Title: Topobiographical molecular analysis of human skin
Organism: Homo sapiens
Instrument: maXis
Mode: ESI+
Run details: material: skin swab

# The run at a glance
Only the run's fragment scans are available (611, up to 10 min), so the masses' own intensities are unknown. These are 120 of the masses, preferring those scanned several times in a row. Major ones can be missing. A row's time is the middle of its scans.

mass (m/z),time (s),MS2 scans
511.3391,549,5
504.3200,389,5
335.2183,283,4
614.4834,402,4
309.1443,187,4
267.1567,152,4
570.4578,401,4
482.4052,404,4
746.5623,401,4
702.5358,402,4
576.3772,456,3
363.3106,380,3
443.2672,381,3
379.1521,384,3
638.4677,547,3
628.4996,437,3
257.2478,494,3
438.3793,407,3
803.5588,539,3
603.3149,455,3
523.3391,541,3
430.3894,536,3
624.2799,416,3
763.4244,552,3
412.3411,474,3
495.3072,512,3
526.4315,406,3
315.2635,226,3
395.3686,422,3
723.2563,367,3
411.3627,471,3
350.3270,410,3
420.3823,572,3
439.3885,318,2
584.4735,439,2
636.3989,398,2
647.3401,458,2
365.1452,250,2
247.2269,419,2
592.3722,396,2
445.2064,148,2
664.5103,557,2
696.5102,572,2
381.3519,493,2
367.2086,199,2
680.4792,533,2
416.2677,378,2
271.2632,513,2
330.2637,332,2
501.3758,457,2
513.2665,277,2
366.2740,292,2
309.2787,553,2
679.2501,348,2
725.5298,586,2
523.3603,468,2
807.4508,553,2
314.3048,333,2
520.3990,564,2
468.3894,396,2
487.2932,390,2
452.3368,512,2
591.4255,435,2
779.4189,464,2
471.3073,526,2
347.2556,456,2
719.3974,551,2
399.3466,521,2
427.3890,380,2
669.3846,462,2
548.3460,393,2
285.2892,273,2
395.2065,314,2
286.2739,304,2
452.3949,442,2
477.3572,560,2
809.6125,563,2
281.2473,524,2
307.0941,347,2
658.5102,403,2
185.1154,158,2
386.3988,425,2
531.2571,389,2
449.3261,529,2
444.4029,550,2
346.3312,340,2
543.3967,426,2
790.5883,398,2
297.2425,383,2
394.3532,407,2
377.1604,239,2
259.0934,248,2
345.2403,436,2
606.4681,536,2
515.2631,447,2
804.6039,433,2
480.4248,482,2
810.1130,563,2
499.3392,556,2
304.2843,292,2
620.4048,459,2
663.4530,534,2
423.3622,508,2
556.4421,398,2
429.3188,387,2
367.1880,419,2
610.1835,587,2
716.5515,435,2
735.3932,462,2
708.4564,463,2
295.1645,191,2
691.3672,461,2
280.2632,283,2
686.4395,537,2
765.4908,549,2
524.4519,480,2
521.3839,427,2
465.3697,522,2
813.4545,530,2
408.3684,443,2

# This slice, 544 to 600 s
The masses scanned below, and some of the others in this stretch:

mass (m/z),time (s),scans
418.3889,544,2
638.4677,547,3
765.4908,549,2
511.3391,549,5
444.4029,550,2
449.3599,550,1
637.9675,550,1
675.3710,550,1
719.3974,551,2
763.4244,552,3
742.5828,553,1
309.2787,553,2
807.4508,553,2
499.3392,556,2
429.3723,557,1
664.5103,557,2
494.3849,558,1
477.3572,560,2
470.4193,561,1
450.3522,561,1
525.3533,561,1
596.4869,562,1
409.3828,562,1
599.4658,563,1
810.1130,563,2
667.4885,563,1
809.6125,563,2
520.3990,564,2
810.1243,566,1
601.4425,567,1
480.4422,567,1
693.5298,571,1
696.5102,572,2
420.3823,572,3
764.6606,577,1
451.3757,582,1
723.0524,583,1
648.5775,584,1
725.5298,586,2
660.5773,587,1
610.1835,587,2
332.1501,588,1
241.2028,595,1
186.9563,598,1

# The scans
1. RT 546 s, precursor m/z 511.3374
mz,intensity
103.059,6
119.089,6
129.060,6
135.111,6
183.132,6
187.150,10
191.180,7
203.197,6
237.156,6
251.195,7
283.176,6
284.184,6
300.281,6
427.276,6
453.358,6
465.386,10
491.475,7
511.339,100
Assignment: Best ion formula, uncertain: C30H48NaO5+. Another ion of the same compound would help confirm this.

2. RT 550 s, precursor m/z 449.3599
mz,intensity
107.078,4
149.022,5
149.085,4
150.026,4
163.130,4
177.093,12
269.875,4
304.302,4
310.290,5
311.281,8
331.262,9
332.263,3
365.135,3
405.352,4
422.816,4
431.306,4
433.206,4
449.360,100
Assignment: Composition C26H50NaO4+; not identified further. Another ion of the same compound would help confirm this.

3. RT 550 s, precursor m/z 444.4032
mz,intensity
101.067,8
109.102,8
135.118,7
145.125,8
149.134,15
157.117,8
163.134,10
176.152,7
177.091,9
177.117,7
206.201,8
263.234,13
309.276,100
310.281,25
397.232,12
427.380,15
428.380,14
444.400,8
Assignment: Composition C26H54NO4+; not identified further. A better scan would help confirm this. Much of the strong signal is not assigned to this ion.

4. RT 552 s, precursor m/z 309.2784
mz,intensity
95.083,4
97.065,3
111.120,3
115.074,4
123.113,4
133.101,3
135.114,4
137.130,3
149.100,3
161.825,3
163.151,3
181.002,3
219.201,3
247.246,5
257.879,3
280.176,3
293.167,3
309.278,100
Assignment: Best ion formula, uncertain: C20H37O2+. A better scan would help confirm this.

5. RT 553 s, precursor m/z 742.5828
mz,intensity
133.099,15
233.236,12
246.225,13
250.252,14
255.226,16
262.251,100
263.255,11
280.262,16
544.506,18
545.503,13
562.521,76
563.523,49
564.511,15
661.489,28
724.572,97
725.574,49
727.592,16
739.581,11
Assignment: Likely the lipid HexCer 36:2;O3 (C42H79NO9, [M+H]+).
Annotated peaks:
133.099 C10H13+
250.252 C17H32N+
262.251 C18H32N+
280.262 C18H34NO+
544.506 C36H66NO2+
545.503 C40H65+
562.521 C36H68NO3+
564.511 C39H66NO+
724.572 C42H78NO8+ (loss of H2O)

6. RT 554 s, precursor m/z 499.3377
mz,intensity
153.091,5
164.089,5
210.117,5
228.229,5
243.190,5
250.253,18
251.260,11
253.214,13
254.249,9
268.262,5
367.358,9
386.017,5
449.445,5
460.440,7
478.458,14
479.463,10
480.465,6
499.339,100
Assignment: Best ion formula, uncertain: C29H48NaO5+. Another ion of the same compound would help confirm this.

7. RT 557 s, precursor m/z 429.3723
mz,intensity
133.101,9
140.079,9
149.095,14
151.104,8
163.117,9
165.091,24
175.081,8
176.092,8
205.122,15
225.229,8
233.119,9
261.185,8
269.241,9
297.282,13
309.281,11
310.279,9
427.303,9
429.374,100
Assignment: Best ion formula, uncertain: C29H49O2+.

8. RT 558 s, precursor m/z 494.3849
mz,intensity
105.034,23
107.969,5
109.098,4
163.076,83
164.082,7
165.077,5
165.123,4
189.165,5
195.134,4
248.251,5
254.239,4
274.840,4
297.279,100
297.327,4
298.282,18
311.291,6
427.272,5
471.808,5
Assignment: Likely formula C29H48O5 ([M+NH4]+, ion C29H52NO5+). Class: Benzene and substituted derivatives. A better scan would help confirm this.
Annotated peaks:
105.034 C7H5O+
163.076 C10H11O2+
297.279 C19H37O2+
311.291 C20H39O2+
Possible structures for C29H48O5 [M+NH4]+ (probability):
0.15 CCCCCCCCCCCCCCCC(=O)OCC(C)OCC(C)OC(=O)c1ccccc1 (in silico)
0.85 something else

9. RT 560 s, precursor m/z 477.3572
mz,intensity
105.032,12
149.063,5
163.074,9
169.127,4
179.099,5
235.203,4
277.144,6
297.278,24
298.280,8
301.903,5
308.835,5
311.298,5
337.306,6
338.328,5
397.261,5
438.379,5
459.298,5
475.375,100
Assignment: Elutes with scan 8, and the two masses fit one molecule, C29H48O5, as [M+NH4]+ there and [M+H]+ here. So this ion is probably C29H49O5+.

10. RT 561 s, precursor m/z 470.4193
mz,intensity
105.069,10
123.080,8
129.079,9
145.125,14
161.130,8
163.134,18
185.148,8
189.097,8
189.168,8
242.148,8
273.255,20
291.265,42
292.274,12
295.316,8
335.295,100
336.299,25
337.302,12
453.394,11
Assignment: Best ion formula, uncertain: C28H56NO4+. Much of the strong signal is not assigned to this ion.

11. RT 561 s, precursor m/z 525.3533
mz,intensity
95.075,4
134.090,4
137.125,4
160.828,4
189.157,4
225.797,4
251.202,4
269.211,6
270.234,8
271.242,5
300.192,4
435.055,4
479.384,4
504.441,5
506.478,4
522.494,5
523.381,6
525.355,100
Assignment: Best ion formula, uncertain: C31H50NaO5+. Another ion of the same compound would help confirm this.

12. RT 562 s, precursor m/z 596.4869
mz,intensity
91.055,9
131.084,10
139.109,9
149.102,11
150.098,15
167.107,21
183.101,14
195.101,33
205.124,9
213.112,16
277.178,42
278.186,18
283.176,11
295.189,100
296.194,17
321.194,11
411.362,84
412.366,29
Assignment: Likely formula C35H62O6 ([M+NH4]+, ion C35H66NO6+). A better scan would help confirm this.
Annotated peaks:
91.055 C7H7+
131.084 C10H11+
167.107 C10H15O2+
183.101 C10H15O3+
195.101 C11H15O3+
205.124 C13H17O2+
213.112 C11H17O4+
277.178 C17H25O3+
295.189 C17H27O4+

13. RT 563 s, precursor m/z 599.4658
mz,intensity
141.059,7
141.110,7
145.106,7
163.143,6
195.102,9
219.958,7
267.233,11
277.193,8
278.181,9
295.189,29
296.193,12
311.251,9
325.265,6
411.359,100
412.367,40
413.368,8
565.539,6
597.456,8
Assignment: Best ion formula, uncertain: C38H63O5+. A better scan would help confirm this.
Annotated peaks:
195.102 C11H15O3+
267.233 C17H31O2+
277.193 C21H25+
295.189 C17H27O4+
411.359 C29H47O+
Possible structures for C38H62O5 [M+H]+ (probability):
0.10 CCC(CCC(C)C1CCC2C3C(=O)C=C4CC(OC(=O)CCCCCCCC(=O)O)CCC4(C)C3CCC12C)C(C)C (in silico)
0.90 something else

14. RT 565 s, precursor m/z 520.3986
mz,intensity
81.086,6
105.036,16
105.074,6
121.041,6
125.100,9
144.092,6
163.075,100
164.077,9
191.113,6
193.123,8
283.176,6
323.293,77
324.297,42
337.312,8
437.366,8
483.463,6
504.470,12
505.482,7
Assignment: Best ion formula, uncertain: C31H54NO5+.
Annotated peaks:
163.075 C10H11O2+
193.123 C12H17O2+
323.293 C21H39O2+

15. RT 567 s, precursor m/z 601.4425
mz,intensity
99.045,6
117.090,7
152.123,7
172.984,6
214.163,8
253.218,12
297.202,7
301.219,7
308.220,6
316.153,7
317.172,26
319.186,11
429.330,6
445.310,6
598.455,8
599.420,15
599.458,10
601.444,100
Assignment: Elutes with scan 12, and the two masses fit one molecule, C35H62O6, as [M+NH4]+ there and [M+Na]+ here. So this ion is probably C35H62NaO6+.

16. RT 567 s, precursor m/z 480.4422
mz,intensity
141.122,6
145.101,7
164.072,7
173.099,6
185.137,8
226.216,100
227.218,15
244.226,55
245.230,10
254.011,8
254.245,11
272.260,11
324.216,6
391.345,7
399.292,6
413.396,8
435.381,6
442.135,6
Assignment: Composition C30H58NO3+; not identified further.
Annotated peaks:
145.101 C11H13+
226.216 C14H28NO+
244.226 C14H30NO2+
254.245 C16H32NO+
413.396 C26H53O3+ (loss of C4H5N)
435.381 C28H51O3+ (loss of C2H7N)

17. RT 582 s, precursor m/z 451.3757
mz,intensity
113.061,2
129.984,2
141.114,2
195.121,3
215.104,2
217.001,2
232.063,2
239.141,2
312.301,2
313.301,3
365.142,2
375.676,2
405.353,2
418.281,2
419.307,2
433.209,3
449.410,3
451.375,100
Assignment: Composition C26H52NaO4+; not identified further. Another ion of the same compound would help confirm this.

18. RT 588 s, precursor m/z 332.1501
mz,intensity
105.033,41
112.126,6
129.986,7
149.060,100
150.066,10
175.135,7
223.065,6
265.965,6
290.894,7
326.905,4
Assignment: Likely Diethylene glycol dibenzoate, O=C(OCCOCCOC(=O)c1ccccc1)c1ccccc1 or a close isomer (C18H18O5, [M+NH4]+).
Annotated peaks:
105.033 C7H5O+
149.060 C9H9O2+
Possible structures for C18H18O5 [M+NH4]+ (probability):
0.47 Diethylene glycol dibenzoate, O=C(OCCOCCOC(=O)c1ccccc1)c1ccccc1
0.53 something else

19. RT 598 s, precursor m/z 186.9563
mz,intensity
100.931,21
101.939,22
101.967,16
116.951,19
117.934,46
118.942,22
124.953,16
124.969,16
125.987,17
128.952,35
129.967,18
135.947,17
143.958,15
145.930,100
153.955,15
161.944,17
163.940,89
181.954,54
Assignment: Likely inorganic or metal-containing ion. A better scan would help confirm this.

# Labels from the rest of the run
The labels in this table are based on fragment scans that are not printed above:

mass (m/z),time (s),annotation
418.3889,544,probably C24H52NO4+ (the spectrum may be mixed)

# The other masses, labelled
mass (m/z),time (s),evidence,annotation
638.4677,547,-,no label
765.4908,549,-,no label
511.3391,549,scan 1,tentatively C30H48NaO5+
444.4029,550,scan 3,probably C26H54NO4+ (the spectrum may be mixed)
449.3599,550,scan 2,probably C26H50NaO4+
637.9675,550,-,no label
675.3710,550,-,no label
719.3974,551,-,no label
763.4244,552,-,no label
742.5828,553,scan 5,"likely HexCer 36:2;O3, C42H79NO9 [M+H]+"
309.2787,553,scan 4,tentatively C20H37O2+
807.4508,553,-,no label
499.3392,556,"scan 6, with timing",probably [M+Na]+ of the molecule that gives 494.3849 (C29H48O5)
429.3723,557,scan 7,tentatively C29H49O2+
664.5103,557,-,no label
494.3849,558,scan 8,probably C29H48O5 [M+NH4]+
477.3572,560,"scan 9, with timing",probably [M+H]+ of the molecule that gives 494.3849 (C29H48O5)
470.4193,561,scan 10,tentatively C28H56NO4+ (the spectrum may be mixed)
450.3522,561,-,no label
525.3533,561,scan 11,tentatively C31H50NaO5+
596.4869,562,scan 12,probably C35H62O6 [M+NH4]+
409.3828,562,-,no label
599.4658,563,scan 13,tentatively C38H63O5+
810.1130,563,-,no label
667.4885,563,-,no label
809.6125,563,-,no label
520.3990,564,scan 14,tentatively C31H54NO5+
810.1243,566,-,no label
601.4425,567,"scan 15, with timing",probably [M+Na]+ of the molecule that gives 596.4869 (C35H62O6)
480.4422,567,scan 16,C30H58NO3+
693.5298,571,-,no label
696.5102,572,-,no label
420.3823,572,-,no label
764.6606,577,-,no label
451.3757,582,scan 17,probably C26H52NaO4+
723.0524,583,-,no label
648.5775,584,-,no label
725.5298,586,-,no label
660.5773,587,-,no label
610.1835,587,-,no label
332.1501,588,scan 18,"likely Diethylene glycol dibenzoate or an isomer, C18H18O5 [M+NH4]+, usually a lab contaminant"
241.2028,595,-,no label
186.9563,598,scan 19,probably an inorganic or metal-containing ion

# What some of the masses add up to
- At 558 s, 3 masses probably come from one molecule, C29H48O5: 494.3849 [M+NH4]+, 477.3572 [M+H]+ and 499.3392 [M+Na]+.
- At 562 s, 2 masses probably come from one molecule, C35H62O6: 596.4869 [M+NH4]+ and 601.4425 [M+Na]+.